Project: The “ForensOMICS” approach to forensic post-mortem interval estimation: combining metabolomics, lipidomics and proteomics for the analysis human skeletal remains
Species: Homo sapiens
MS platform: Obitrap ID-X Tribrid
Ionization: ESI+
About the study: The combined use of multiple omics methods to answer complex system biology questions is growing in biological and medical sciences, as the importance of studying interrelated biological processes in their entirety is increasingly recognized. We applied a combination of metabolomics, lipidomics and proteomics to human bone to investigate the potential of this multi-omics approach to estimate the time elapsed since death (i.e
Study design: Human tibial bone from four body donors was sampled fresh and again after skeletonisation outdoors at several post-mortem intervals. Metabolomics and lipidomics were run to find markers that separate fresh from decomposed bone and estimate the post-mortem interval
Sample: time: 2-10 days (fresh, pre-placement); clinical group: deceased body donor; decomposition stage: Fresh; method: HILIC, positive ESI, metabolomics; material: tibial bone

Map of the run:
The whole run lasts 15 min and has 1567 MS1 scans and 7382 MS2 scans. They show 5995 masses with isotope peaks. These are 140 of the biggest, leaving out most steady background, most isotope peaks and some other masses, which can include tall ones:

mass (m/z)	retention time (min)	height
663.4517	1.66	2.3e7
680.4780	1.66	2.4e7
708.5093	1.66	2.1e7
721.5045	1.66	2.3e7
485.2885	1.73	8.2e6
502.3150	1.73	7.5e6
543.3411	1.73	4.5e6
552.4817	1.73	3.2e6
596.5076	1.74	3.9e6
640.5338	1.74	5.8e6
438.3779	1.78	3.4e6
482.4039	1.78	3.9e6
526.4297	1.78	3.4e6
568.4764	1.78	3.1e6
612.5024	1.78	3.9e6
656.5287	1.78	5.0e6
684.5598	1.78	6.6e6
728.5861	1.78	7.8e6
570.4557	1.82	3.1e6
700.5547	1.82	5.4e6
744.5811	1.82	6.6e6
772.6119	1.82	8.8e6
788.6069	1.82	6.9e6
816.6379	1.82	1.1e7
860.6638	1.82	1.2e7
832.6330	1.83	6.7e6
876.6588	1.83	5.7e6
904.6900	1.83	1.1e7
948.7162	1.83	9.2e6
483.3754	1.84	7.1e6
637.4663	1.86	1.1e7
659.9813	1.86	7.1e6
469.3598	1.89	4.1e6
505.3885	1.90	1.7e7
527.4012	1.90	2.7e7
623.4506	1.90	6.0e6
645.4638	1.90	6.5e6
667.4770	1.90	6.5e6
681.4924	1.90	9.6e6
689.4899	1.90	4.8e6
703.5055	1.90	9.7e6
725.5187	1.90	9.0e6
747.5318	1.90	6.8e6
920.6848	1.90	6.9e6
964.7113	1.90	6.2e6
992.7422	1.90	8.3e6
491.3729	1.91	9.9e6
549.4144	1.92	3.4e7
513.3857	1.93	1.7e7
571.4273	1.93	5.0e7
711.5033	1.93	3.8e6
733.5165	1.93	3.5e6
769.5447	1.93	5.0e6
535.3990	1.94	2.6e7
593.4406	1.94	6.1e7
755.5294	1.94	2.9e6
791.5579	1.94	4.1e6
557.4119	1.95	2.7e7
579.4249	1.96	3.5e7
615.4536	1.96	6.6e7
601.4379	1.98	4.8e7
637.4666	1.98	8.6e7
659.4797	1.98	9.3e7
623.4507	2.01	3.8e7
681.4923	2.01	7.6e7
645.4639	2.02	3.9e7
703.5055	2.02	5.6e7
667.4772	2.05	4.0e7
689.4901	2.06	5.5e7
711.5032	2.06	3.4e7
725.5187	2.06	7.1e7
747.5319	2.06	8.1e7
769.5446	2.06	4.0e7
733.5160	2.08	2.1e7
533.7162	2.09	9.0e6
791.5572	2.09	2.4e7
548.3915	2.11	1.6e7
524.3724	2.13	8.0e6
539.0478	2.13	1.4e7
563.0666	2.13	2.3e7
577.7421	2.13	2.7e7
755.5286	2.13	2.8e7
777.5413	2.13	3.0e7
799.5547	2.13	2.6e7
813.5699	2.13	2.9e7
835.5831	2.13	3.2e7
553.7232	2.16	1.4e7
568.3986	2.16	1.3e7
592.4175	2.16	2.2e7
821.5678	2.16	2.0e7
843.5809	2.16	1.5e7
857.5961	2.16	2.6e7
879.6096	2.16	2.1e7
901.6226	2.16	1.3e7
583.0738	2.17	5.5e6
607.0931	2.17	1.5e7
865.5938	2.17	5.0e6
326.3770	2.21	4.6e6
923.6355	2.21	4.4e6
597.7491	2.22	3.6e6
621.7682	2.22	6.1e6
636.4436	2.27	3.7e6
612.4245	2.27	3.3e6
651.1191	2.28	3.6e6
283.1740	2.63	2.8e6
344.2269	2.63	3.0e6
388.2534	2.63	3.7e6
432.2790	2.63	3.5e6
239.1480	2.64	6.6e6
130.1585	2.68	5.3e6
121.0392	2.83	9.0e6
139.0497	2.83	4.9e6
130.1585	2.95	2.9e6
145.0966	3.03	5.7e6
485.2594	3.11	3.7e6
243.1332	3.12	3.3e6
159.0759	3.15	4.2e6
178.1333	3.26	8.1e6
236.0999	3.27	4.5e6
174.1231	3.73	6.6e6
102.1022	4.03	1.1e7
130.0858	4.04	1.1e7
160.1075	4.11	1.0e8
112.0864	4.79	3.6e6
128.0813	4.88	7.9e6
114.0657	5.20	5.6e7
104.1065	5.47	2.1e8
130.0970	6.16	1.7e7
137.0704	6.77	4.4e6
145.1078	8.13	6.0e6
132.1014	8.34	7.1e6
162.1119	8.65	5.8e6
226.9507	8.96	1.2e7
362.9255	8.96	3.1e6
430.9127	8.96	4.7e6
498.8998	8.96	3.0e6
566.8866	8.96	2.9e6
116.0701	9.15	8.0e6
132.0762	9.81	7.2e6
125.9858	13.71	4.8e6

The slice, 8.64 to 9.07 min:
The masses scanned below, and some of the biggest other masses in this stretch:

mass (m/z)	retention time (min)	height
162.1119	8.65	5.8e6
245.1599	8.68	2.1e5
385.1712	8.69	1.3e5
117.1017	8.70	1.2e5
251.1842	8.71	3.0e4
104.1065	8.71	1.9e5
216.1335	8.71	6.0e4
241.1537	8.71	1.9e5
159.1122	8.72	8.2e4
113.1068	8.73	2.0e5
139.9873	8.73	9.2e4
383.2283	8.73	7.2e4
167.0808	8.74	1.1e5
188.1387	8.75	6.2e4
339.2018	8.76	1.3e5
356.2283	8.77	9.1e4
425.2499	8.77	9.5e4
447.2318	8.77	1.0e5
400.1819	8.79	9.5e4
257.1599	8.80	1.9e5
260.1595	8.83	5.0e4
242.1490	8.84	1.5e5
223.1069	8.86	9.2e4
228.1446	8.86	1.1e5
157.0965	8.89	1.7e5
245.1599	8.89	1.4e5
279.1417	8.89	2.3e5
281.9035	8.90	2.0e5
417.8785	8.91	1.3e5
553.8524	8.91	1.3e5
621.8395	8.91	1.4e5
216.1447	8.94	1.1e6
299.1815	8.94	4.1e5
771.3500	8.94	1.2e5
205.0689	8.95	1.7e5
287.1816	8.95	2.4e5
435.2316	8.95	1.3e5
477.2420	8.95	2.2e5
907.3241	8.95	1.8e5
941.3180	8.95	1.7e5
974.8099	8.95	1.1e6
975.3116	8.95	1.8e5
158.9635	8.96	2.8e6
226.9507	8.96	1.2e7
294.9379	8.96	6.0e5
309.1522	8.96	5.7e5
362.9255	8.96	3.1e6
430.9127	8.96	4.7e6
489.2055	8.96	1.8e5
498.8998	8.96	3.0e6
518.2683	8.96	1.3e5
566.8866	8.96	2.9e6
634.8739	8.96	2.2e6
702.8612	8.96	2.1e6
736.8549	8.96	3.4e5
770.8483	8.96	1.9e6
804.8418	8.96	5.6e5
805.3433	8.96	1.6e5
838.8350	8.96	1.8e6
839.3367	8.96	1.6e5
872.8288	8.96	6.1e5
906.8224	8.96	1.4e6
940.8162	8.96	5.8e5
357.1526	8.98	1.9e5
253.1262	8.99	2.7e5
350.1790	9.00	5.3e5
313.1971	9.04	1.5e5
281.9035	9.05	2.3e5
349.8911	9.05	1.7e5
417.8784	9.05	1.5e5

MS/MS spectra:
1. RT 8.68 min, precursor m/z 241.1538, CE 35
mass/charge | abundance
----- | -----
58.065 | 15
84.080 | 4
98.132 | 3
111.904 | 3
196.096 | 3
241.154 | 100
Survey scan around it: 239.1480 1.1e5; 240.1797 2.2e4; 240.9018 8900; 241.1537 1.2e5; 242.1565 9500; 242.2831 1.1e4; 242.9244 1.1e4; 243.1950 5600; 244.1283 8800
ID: The ion is C12H21N2O3+. Confidence 0.94.
Peak formulas, by exact mass: m/z 58.065 C3H8N+; m/z 84.080 C5H10N+; m/z 196.096 C10H14NO3+ (C2H7N lost); m/z 241.154 C12H21N2O3+ precursor

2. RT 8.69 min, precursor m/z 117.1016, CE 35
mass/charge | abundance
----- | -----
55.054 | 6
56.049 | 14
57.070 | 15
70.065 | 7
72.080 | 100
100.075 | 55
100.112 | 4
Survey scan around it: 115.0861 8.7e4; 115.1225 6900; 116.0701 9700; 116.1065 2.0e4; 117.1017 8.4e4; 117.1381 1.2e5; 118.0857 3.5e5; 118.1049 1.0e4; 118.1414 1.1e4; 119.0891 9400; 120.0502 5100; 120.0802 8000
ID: The ion is C5H13N2O+. Confidence 1.00.
Peak formulas, by exact mass: m/z 55.054 C4H7+ (CH6N2O lost); m/z 56.049 C3H6N+ (C2H7NO lost); m/z 57.070 C4H9+ (CH4N2O lost); m/z 70.065 C4H8N+ (CH5NO lost); m/z 72.080 C4H10N+ (CH3NO lost); m/z 100.075 C5H10NO+ (NH3 lost)
Ranked candidates for C5H12N2O [M+H]+: N-(4-aminobutyl)formamide, NCCCCNC=O (in silico), p=0.13; other, p=0.87

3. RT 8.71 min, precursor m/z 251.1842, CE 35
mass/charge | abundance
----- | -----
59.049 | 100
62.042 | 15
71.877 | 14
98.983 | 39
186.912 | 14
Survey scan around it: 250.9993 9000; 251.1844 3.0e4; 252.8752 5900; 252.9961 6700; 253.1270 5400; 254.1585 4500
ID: [M+H]+ of C12H26O5; best candidate, uncertain: Tetrapropylene glycol, CC(O)COC(C)COC(C)COC(C)CO. This scan alone may not settle the call. Confidence 0.64.
Peak formulas, by exact mass: m/z 59.049 C3H7O+
Ranked candidates for C12H26O5 [M+H]+: Tetrapropylene glycol, CC(O)COC(C)COC(C)COC(C)CO, p=0.64; CC(O)COC(C)COCC(C)OCC(C)O, p=0.04; other, p=0.32

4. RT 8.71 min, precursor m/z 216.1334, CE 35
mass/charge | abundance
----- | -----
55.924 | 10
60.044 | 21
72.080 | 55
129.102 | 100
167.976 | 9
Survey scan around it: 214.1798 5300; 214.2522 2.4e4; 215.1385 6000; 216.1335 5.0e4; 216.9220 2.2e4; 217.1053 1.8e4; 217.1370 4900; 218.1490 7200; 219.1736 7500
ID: The ion is C9H18N3O3+. Confidence 0.98.
Peak formulas, by exact mass: m/z 60.044 C2H6NO+; m/z 72.080 C4H10N+; m/z 129.102 C6H13N2O+ (C3H5NO2 lost)
Ranked candidates for C9H17N3O3 [M+H]+: NC(CO)C(=O)NCC(=O)N1CCCC1 (in silico), p=0.12; other, p=0.88

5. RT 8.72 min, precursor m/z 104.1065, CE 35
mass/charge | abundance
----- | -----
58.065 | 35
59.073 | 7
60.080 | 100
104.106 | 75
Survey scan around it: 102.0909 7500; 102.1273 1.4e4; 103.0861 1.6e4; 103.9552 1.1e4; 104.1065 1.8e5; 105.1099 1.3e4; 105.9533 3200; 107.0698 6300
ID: [M]+ of C5H14NO; best candidate, uncertain: Choline, C[N+](C)(C)CCO. Confidence 0.58. Likely class: Organonitrogen compounds.
Peak formulas, by exact mass: m/z 58.065 C3H8N+ (C2H6O lost); m/z 60.080 C3H10N+ (C2H4O lost); m/z 104.106 C5H14NO+ precursor
Ranked candidates for C5H14NO [M]+: Choline, C[N+](C)(C)CCO, p=0.58; other, p=0.42

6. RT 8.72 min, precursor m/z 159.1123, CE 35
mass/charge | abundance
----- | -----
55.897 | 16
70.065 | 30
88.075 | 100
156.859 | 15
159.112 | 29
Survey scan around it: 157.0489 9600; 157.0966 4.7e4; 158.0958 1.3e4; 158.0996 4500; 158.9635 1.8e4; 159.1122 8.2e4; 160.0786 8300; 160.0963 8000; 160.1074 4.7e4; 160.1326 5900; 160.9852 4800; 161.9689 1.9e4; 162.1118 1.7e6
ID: Ion C7H15N2O2+, likely [M+H]+ of C7H14N2O2; structure open. Confidence 0.82.
Peak formulas, by exact mass: m/z 70.065 C4H8N+ (C3H7NO2 lost); m/z 88.075 C4H10NO+ (C3H5NO lost); m/z 159.112 C7H15N2O2+ precursor
Ranked candidates for C7H14N2O2 [M+H]+: N-ethylmorpholine-4-carboxamide, CCNC(=O)N1CCOCC1, p=0.05; 2-amino-1-(3-hydroxypyrrolidin-1-yl)propan-1-one, CC(N)C(=O)N1CCC(O)C1 (in silico), p=0.03; 3-amino-1-morpholin-4-ylpropan-1-one, NCCC(=O)N1CCOCC1, p=0.03; other, p=0.89

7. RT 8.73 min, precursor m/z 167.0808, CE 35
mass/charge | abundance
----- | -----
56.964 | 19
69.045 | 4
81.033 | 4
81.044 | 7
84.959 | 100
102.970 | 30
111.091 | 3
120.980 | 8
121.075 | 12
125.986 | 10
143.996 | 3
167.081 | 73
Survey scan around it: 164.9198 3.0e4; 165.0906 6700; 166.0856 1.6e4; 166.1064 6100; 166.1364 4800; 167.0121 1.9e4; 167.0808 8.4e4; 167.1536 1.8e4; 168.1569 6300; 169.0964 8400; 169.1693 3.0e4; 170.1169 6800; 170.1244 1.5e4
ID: Best ion formula, uncertain: C8H11N2O2+. This scan alone may not settle the call. Some main peaks are unassigned, so the spectrum may be mixed.

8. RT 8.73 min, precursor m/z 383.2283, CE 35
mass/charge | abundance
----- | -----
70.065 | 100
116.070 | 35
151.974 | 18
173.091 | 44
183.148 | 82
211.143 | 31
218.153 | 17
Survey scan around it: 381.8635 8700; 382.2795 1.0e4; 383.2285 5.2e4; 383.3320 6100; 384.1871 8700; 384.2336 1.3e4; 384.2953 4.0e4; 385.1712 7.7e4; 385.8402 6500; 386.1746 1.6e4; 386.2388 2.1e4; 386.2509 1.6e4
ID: Ion C18H31N4O5+, likely [M+H]+ of C18H30N4O5; structure open. Confidence 0.96.
Peak formulas, by exact mass: m/z 70.065 C4H8N+; m/z 116.070 C5H10NO2+; m/z 173.091 C7H13N2O3+; m/z 183.148 C10H19N2O+; m/z 211.143 C11H19N2O2+; m/z 218.153 C14H20NO+
Ranked candidates for C18H30N4O5 [M+H]+: CCC(C)C(NC(=O)C1CCCN1)C(=O)NCC(=O)N1CCCC1C(=O)O (in silico), p=0.07; CC(C)CC(NC(=O)C1CCCN1)C(=O)NCC(=O)N1CCCC1C(=O)O (in silico), p=0.06; other, p=0.87

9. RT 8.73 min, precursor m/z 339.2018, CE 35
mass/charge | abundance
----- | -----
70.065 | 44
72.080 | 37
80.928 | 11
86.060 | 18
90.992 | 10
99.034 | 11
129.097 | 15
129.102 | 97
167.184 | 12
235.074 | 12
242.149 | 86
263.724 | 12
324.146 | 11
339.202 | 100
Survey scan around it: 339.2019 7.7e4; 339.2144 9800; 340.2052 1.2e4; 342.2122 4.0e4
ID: Ion C16H27N4O4+, likely [M+H]+ of C16H26N4O4; structure open. This scan alone may not settle the call. Confidence 0.87.
Peak formulas, by exact mass: m/z 70.065 C4H8N+; m/z 72.080 C4H10N+; m/z 86.060 C4H8NO+; m/z 129.102 C6H13N2O+; m/z 242.149 C11H20N3O3+ (C5H7NO lost); m/z 339.202 C16H27N4O4+ precursor

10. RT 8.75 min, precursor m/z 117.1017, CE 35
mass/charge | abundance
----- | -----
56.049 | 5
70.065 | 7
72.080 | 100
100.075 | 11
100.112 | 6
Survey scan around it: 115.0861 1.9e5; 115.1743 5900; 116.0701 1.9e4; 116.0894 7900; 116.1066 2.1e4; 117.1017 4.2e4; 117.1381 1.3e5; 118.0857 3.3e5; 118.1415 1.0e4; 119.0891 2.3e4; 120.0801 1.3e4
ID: The ion is C5H13N2O+. Confidence 1.00.
Peak formulas, by exact mass: m/z 56.049 C3H6N+ (C2H7NO lost); m/z 70.065 C4H8N+ (CH5NO lost); m/z 72.080 C4H10N+ (CH3NO lost); m/z 100.075 C5H10NO+ (NH3 lost)
Ranked candidates for C5H12N2O [M+H]+: N-(4-aminobutyl)formamide, NCCCCNC=O (in silico), p=0.13; other, p=0.87

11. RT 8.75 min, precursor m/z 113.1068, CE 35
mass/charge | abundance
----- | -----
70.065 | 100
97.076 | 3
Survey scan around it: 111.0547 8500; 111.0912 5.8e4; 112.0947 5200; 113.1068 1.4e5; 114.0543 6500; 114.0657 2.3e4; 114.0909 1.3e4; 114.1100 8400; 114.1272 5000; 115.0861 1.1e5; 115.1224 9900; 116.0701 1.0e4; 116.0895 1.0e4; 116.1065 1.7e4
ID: Ion C6H13N2+, likely [M+H]+ of C6H12N2; structure open. Confidence 0.85.
Peak formulas, by exact mass: m/z 70.065 C4H8N+ (C2H5N lost)
Ranked candidates for C6H12N2 [M+H]+: 2,4,5-trimethyl-2,3-dihydro-1H-imidazole, CC1=C(C)NC(C)N1, p=0.17; 5,6-dimethyl-1,2,3,6-tetrahydropyrazine, CC1=NCCNC1C, p=0.03; other, p=0.80

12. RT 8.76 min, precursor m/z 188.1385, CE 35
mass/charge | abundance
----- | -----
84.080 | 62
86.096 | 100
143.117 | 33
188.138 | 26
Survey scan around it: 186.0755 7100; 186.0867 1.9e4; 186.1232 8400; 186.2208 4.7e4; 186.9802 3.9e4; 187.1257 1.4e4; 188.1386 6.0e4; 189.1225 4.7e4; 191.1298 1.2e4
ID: Ion C8H18N3O2+, likely [M+H]+ of C8H17N3O2; structure open. Confidence 0.91.
Peak formulas, by exact mass: m/z 84.080 C5H10N+; m/z 86.096 C5H12N+; m/z 143.117 C7H15N2O+ (CH3NO lost); m/z 188.138 C8H18N3O2+ precursor

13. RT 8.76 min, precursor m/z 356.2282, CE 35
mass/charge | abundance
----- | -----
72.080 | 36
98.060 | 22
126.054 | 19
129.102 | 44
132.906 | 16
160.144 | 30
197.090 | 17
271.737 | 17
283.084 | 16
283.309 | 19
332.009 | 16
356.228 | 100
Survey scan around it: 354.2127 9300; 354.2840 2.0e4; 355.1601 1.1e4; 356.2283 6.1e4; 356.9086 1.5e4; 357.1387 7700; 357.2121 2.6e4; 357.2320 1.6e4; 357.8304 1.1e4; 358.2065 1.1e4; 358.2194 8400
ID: The ion is C16H30N5O4+. This ion alone may not settle the call. Confidence 0.92.
Peak formulas, by exact mass: m/z 72.080 C4H10N+; m/z 98.060 C5H8NO+; m/z 126.054 C6H8NO2+; m/z 129.102 C6H13N2O+; m/z 160.144 C7H18N3O+; m/z 197.090 C9H13N2O3+; m/z 356.228 C16H30N5O4+ precursor

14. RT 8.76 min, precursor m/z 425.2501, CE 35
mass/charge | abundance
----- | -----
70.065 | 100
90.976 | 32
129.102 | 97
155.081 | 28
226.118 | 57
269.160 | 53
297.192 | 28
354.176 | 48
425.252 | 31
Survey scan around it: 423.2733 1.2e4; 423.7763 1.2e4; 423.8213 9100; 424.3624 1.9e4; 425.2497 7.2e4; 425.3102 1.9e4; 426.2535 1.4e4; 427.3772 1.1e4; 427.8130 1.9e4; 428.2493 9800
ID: Ion C19H33N6O5+, likely [M+H]+ of C19H32N6O5; structure open. This scan alone may not settle the call. Confidence 0.88.
Peak formulas, by exact mass: m/z 70.065 C4H8N+; m/z 129.102 C6H13N2O+; m/z 155.081 C7H11N2O2+; m/z 226.118 C10H16N3O3+; m/z 269.160 C12H21N4O3+; m/z 297.192 C16H27NO4+•; m/z 354.176 C15H24N5O5+ (C4H9N lost); m/z 425.252 C19H33N6O5+ precursor

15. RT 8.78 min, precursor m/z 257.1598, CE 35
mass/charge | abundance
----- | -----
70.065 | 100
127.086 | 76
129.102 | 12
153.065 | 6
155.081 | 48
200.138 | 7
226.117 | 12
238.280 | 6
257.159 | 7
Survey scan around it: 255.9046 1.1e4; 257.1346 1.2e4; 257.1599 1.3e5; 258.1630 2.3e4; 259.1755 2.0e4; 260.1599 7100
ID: Ion C11H21N4O3+, likely [M+H]+ of C11H20N4O3; structure open. Confidence 0.99.
Peak formulas, by exact mass: m/z 70.065 C4H8N+; m/z 127.086 C6H11N2O+; m/z 129.102 C6H13N2O+; m/z 153.065 C7H9N2O2+; m/z 155.081 C7H11N2O2+; m/z 200.138 C9H18N3O2+ (C2H3NO lost); m/z 226.117 C10H16N3O3+ (CH5N lost); m/z 257.159 C11H21N4O3+ precursor
Ranked candidates for C11H20N4O3 [M+H]+: CNC(=O)C(C)NC(=O)C1CCCN1C(=O)CN (in silico), p=0.10; other, p=0.90

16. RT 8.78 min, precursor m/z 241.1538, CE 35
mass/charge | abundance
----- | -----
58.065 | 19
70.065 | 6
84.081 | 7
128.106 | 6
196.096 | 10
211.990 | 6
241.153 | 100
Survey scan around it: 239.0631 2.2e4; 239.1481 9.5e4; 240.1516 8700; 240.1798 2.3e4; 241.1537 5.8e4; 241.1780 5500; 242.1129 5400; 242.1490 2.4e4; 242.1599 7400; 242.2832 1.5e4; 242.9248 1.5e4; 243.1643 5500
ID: The ion is C12H21N2O3+. Confidence 1.00.
Peak formulas, by exact mass: m/z 58.065 C3H8N+; m/z 70.065 C4H8N+; m/z 84.081 C5H10N+; m/z 128.106 C7H14NO+; m/z 196.096 C10H14NO3+ (C2H7N lost); m/z 241.153 C12H21N2O3+ precursor

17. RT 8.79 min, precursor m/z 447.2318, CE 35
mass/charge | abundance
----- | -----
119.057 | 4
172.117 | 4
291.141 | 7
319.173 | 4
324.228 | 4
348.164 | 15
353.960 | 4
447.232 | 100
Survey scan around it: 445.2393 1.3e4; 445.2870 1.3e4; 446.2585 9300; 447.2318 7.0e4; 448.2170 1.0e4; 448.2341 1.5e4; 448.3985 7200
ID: Appears at about the same time as scan 14, and the two masses fit one molecule, C19H32N6O5, as [M+H]+ there and [M+Na]+ here. So this ion is probably C19H32N6NaO5+.
Peak formulas, by exact mass: m/z 119.057 C5H8N2Na+; m/z 291.141 C12H20N4NaO3+; m/z 319.173 C14H24N4NaO3+; m/z 447.232 C19H32N6NaO5+ precursor

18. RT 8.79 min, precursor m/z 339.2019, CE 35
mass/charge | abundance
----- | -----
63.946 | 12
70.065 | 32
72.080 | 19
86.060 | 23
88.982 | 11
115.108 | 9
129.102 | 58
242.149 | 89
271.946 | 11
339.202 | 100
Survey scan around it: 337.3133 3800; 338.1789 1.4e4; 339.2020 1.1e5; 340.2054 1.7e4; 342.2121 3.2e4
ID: Ion C16H27N4O4+, likely [M+H]+ of C16H26N4O4; structure open. Confidence 0.92. Likely class: Carboxylic acids and derivatives.
Peak formulas, by exact mass: m/z 70.065 C4H8N+; m/z 72.080 C4H10N+; m/z 86.060 C4H8NO+; m/z 129.102 C6H13N2O+; m/z 242.149 C11H20N3O3+ (C5H7NO lost); m/z 339.202 C16H27N4O4+ precursor

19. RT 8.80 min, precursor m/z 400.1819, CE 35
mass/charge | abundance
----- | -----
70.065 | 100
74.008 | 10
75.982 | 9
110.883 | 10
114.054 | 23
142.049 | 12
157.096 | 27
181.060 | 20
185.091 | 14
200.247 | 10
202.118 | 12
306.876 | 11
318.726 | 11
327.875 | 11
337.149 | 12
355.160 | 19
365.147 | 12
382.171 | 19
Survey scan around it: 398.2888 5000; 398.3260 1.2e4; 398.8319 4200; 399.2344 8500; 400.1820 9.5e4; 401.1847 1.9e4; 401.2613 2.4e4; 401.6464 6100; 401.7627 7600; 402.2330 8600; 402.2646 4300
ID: Mass differences fit H2O to 382.171, CH3NO to 355.160.

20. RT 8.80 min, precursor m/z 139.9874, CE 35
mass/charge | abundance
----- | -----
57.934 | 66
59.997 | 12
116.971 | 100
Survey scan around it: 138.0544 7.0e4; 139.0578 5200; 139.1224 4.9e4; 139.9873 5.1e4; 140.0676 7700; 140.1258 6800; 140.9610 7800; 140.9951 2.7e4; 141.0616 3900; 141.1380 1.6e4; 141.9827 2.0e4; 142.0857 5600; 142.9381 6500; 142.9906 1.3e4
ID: Reads as inorganic or metal-containing ion. This scan alone may not settle the call. Confidence 0.78.

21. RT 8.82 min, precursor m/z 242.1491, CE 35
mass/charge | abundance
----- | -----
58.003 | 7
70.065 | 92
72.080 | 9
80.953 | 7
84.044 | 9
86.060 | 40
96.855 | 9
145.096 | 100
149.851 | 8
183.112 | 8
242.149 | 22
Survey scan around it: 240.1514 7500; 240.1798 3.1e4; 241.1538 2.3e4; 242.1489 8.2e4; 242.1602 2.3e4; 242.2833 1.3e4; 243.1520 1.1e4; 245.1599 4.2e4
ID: The ion is C11H20N3O3+. Confidence 0.99. Likely class: Carboxylic acids and derivatives.
Peak formulas, by exact mass: m/z 70.065 C4H8N+; m/z 72.080 C4H10N+; m/z 84.044 C4H6NO+; m/z 86.060 C4H8NO+; m/z 145.096 C6H13N2O2+ (C5H7NO lost); m/z 183.112 C9H15N2O2+ (C2H5NO lost); m/z 242.149 C11H20N3O3+ precursor

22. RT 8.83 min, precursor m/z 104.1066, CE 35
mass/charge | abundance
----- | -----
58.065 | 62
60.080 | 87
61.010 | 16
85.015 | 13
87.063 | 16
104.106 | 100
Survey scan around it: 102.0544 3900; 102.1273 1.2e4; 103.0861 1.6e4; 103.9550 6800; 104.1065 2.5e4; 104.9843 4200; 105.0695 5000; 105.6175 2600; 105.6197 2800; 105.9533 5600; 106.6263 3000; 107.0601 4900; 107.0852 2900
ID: The ion is C5H14NO+. Confidence 1.00. Likely class: Organonitrogen compounds. May be an in-source fragment.
Peak formulas, by exact mass: m/z 58.065 C3H8N+ (C2H6O lost); m/z 60.080 C3H10N+ (C2H4O lost); m/z 104.106 C5H14NO+ precursor

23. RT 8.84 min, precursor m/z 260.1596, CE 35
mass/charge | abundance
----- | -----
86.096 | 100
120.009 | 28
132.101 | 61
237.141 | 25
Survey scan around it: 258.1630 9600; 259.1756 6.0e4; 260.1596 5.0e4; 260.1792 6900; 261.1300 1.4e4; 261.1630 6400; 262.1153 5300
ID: Best ion formula, uncertain: C11H22N3O4+. Confidence 0.84.
Peak formulas, by exact mass: m/z 86.096 C5H12N+; m/z 132.101 C6H14NO2+

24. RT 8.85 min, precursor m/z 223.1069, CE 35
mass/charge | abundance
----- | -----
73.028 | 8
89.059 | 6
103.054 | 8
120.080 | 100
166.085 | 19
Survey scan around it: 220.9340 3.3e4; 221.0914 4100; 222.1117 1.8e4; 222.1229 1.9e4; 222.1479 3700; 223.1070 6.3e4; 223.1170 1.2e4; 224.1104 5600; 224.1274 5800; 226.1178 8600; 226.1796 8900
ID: [M+H]+ of C11H14N2O3; a weak lead is Glycyl-phenylalanine, NCC(=O)NC(Cc1ccccc1)C(=O)O or something close to it. Confidence 0.58. Likely class: Carboxylic acids and derivatives.
Peak formulas, by exact mass: m/z 73.028 C3H5O2+; m/z 103.054 C8H7+; m/z 120.080 C8H10N+; m/z 166.085 C9H12NO2+ (C2H3NO lost)

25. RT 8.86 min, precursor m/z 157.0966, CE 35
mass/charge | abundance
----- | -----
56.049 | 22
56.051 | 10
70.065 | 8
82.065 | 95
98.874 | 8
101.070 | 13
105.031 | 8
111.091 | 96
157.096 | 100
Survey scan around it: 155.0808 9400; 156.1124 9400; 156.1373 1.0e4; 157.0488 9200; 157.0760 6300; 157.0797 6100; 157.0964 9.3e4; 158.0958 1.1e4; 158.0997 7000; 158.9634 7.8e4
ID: The ion is C7H13N2O2+. May be an in-source fragment. Confidence 1.00.
Peak formulas, by exact mass: m/z 56.049 C3H6N+; m/z 70.065 C4H8N+ (C3H5NO2 lost); m/z 82.065 C5H8N+ (C2H5NO2 lost); m/z 101.070 C4H9N2O+ (C3H4O lost); m/z 111.091 C6H11N2+ (CH2O2 lost); m/z 157.096 C7H13N2O2+ precursor

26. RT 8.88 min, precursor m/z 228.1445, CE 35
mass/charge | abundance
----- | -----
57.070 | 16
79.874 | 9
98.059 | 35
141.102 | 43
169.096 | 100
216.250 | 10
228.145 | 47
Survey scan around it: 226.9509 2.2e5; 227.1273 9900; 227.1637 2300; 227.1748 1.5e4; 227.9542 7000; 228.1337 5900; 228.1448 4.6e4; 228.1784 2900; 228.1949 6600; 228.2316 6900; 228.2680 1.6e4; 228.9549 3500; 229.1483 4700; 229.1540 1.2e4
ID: Ion C9H18N5O2+, likely [M+H]+ of C9H17N5O2; structure open. Confidence 0.95. Likely class: Carboxylic acids and derivatives.
Peak formulas, by exact mass: m/z 57.070 C4H9+; m/z 98.059 C5H8NO+; m/z 141.102 C7H13N2O+ (C2H5N3O lost); m/z 169.096 C8H13N2O2+ (CH5N3 lost); m/z 228.145 C9H18N5O2+ precursor
Ranked candidates for C9H17N5O2 [M+H]+: CC1NC(=O)C(CCCNC(=N)N)NC1=O (in silico), p=0.15; other, p=0.85

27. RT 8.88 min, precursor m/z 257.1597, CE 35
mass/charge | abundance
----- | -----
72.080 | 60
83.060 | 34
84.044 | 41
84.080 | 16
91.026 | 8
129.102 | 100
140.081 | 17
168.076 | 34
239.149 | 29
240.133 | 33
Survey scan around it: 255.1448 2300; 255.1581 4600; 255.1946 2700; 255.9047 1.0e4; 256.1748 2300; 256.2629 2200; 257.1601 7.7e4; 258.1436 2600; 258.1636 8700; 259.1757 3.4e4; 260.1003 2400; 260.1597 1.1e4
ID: The ion is C11H21N4O3+. Confidence 0.99.
Peak formulas, by exact mass: m/z 72.080 C4H10N+; m/z 83.060 C4H7N2+; m/z 84.044 C4H6NO+; m/z 84.080 C5H10N+; m/z 129.102 C6H13N2O+; m/z 140.081 C6H10N3O+; m/z 168.076 C7H10N3O2+ (C4H11NO lost); m/z 239.149 C11H19N4O2+ (H2O lost); m/z 240.133 C11H18N3O3+ (NH3 lost)

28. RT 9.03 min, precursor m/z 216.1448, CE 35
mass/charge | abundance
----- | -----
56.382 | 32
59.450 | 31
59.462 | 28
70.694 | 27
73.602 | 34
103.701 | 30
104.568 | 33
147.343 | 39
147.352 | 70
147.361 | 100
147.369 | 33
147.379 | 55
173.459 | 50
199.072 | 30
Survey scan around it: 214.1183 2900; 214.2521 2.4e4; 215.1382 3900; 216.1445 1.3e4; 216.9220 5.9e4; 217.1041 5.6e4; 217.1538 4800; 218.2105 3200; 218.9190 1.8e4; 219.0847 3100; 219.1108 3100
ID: Best ion formula, uncertain: C8H18N5O2+. This scan alone may not settle the call. Some main peaks are unassigned, so the spectrum may be mixed.

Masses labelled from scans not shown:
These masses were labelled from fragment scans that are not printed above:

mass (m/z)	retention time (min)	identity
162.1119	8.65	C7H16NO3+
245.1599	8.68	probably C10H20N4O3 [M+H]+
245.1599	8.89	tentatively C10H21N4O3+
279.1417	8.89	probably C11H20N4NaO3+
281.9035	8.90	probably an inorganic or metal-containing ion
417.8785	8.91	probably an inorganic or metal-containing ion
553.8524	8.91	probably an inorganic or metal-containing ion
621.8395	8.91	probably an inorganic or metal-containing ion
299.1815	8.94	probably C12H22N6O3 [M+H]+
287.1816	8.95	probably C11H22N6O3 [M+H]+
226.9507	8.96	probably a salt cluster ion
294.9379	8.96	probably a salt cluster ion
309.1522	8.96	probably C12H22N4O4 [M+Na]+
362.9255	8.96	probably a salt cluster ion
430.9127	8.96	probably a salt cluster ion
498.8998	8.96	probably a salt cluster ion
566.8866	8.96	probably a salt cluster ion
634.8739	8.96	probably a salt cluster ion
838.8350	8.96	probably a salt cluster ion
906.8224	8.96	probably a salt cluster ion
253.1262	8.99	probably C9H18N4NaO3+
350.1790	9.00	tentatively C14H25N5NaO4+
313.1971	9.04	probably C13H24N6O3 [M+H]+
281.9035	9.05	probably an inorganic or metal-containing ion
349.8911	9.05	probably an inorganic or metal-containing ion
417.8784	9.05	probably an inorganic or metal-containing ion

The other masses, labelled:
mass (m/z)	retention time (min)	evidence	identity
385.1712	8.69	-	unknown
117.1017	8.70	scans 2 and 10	C5H13N2O+
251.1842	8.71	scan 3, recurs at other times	tentatively Tetrapropylene glycol, C12H26O5 [M+H]+, usually a lab contaminant (perhaps background, or a peak's tail)
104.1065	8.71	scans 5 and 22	tentatively Choline, C5H14NO [M]+
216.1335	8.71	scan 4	C9H18N3O3+
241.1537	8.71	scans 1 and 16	C12H21N2O3+
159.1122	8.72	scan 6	probably C7H14N2O2 [M+H]+
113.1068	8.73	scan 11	probably C6H12N2 [M+H]+
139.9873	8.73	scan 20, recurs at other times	probably an inorganic or metal-containing ion (perhaps background, or a peak's tail)
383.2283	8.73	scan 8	probably C18H30N4O5 [M+H]+
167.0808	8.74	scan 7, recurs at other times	tentatively C8H11N2O2+ (the spectrum may be mixed) (perhaps background, or a peak's tail)
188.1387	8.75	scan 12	probably C8H17N3O2 [M+H]+
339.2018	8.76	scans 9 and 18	probably C16H26N4O4 [M+H]+
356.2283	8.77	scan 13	probably C16H30N5O4+
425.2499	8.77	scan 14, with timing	probably [M+H]+ of the molecule that gives 447.2318 (C19H32N6O5)
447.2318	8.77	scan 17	probably C19H32N6O5 [M+Na]+
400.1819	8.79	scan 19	unknown
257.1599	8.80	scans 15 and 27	probably C11H20N4O3 [M+H]+
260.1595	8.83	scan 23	tentatively C11H22N3O4+
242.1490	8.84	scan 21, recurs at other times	C11H20N3O3+ (perhaps background, or a peak's tail)
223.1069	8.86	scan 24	tentatively Glycyl-phenylalanine or an isomer, C11H14N2O3 [M+H]+
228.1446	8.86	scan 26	probably C9H17N5O2 [M+H]+
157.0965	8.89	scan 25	C7H13N2O2+
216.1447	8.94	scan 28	tentatively C8H18N5O2+ (the spectrum may be mixed)
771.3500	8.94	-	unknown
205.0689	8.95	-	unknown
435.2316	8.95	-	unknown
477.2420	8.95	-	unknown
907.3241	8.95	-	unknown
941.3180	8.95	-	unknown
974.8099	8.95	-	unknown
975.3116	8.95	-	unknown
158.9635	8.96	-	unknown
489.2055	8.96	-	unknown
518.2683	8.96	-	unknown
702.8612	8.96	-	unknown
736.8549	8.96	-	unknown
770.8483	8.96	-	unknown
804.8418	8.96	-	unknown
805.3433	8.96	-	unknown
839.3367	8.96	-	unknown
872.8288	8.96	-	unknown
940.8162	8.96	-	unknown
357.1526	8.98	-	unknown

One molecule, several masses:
- At 8.77 min, 2 masses probably come from one molecule, C19H32N6O5: 447.2318 [M+Na]+ and 425.2499 [M+H]+.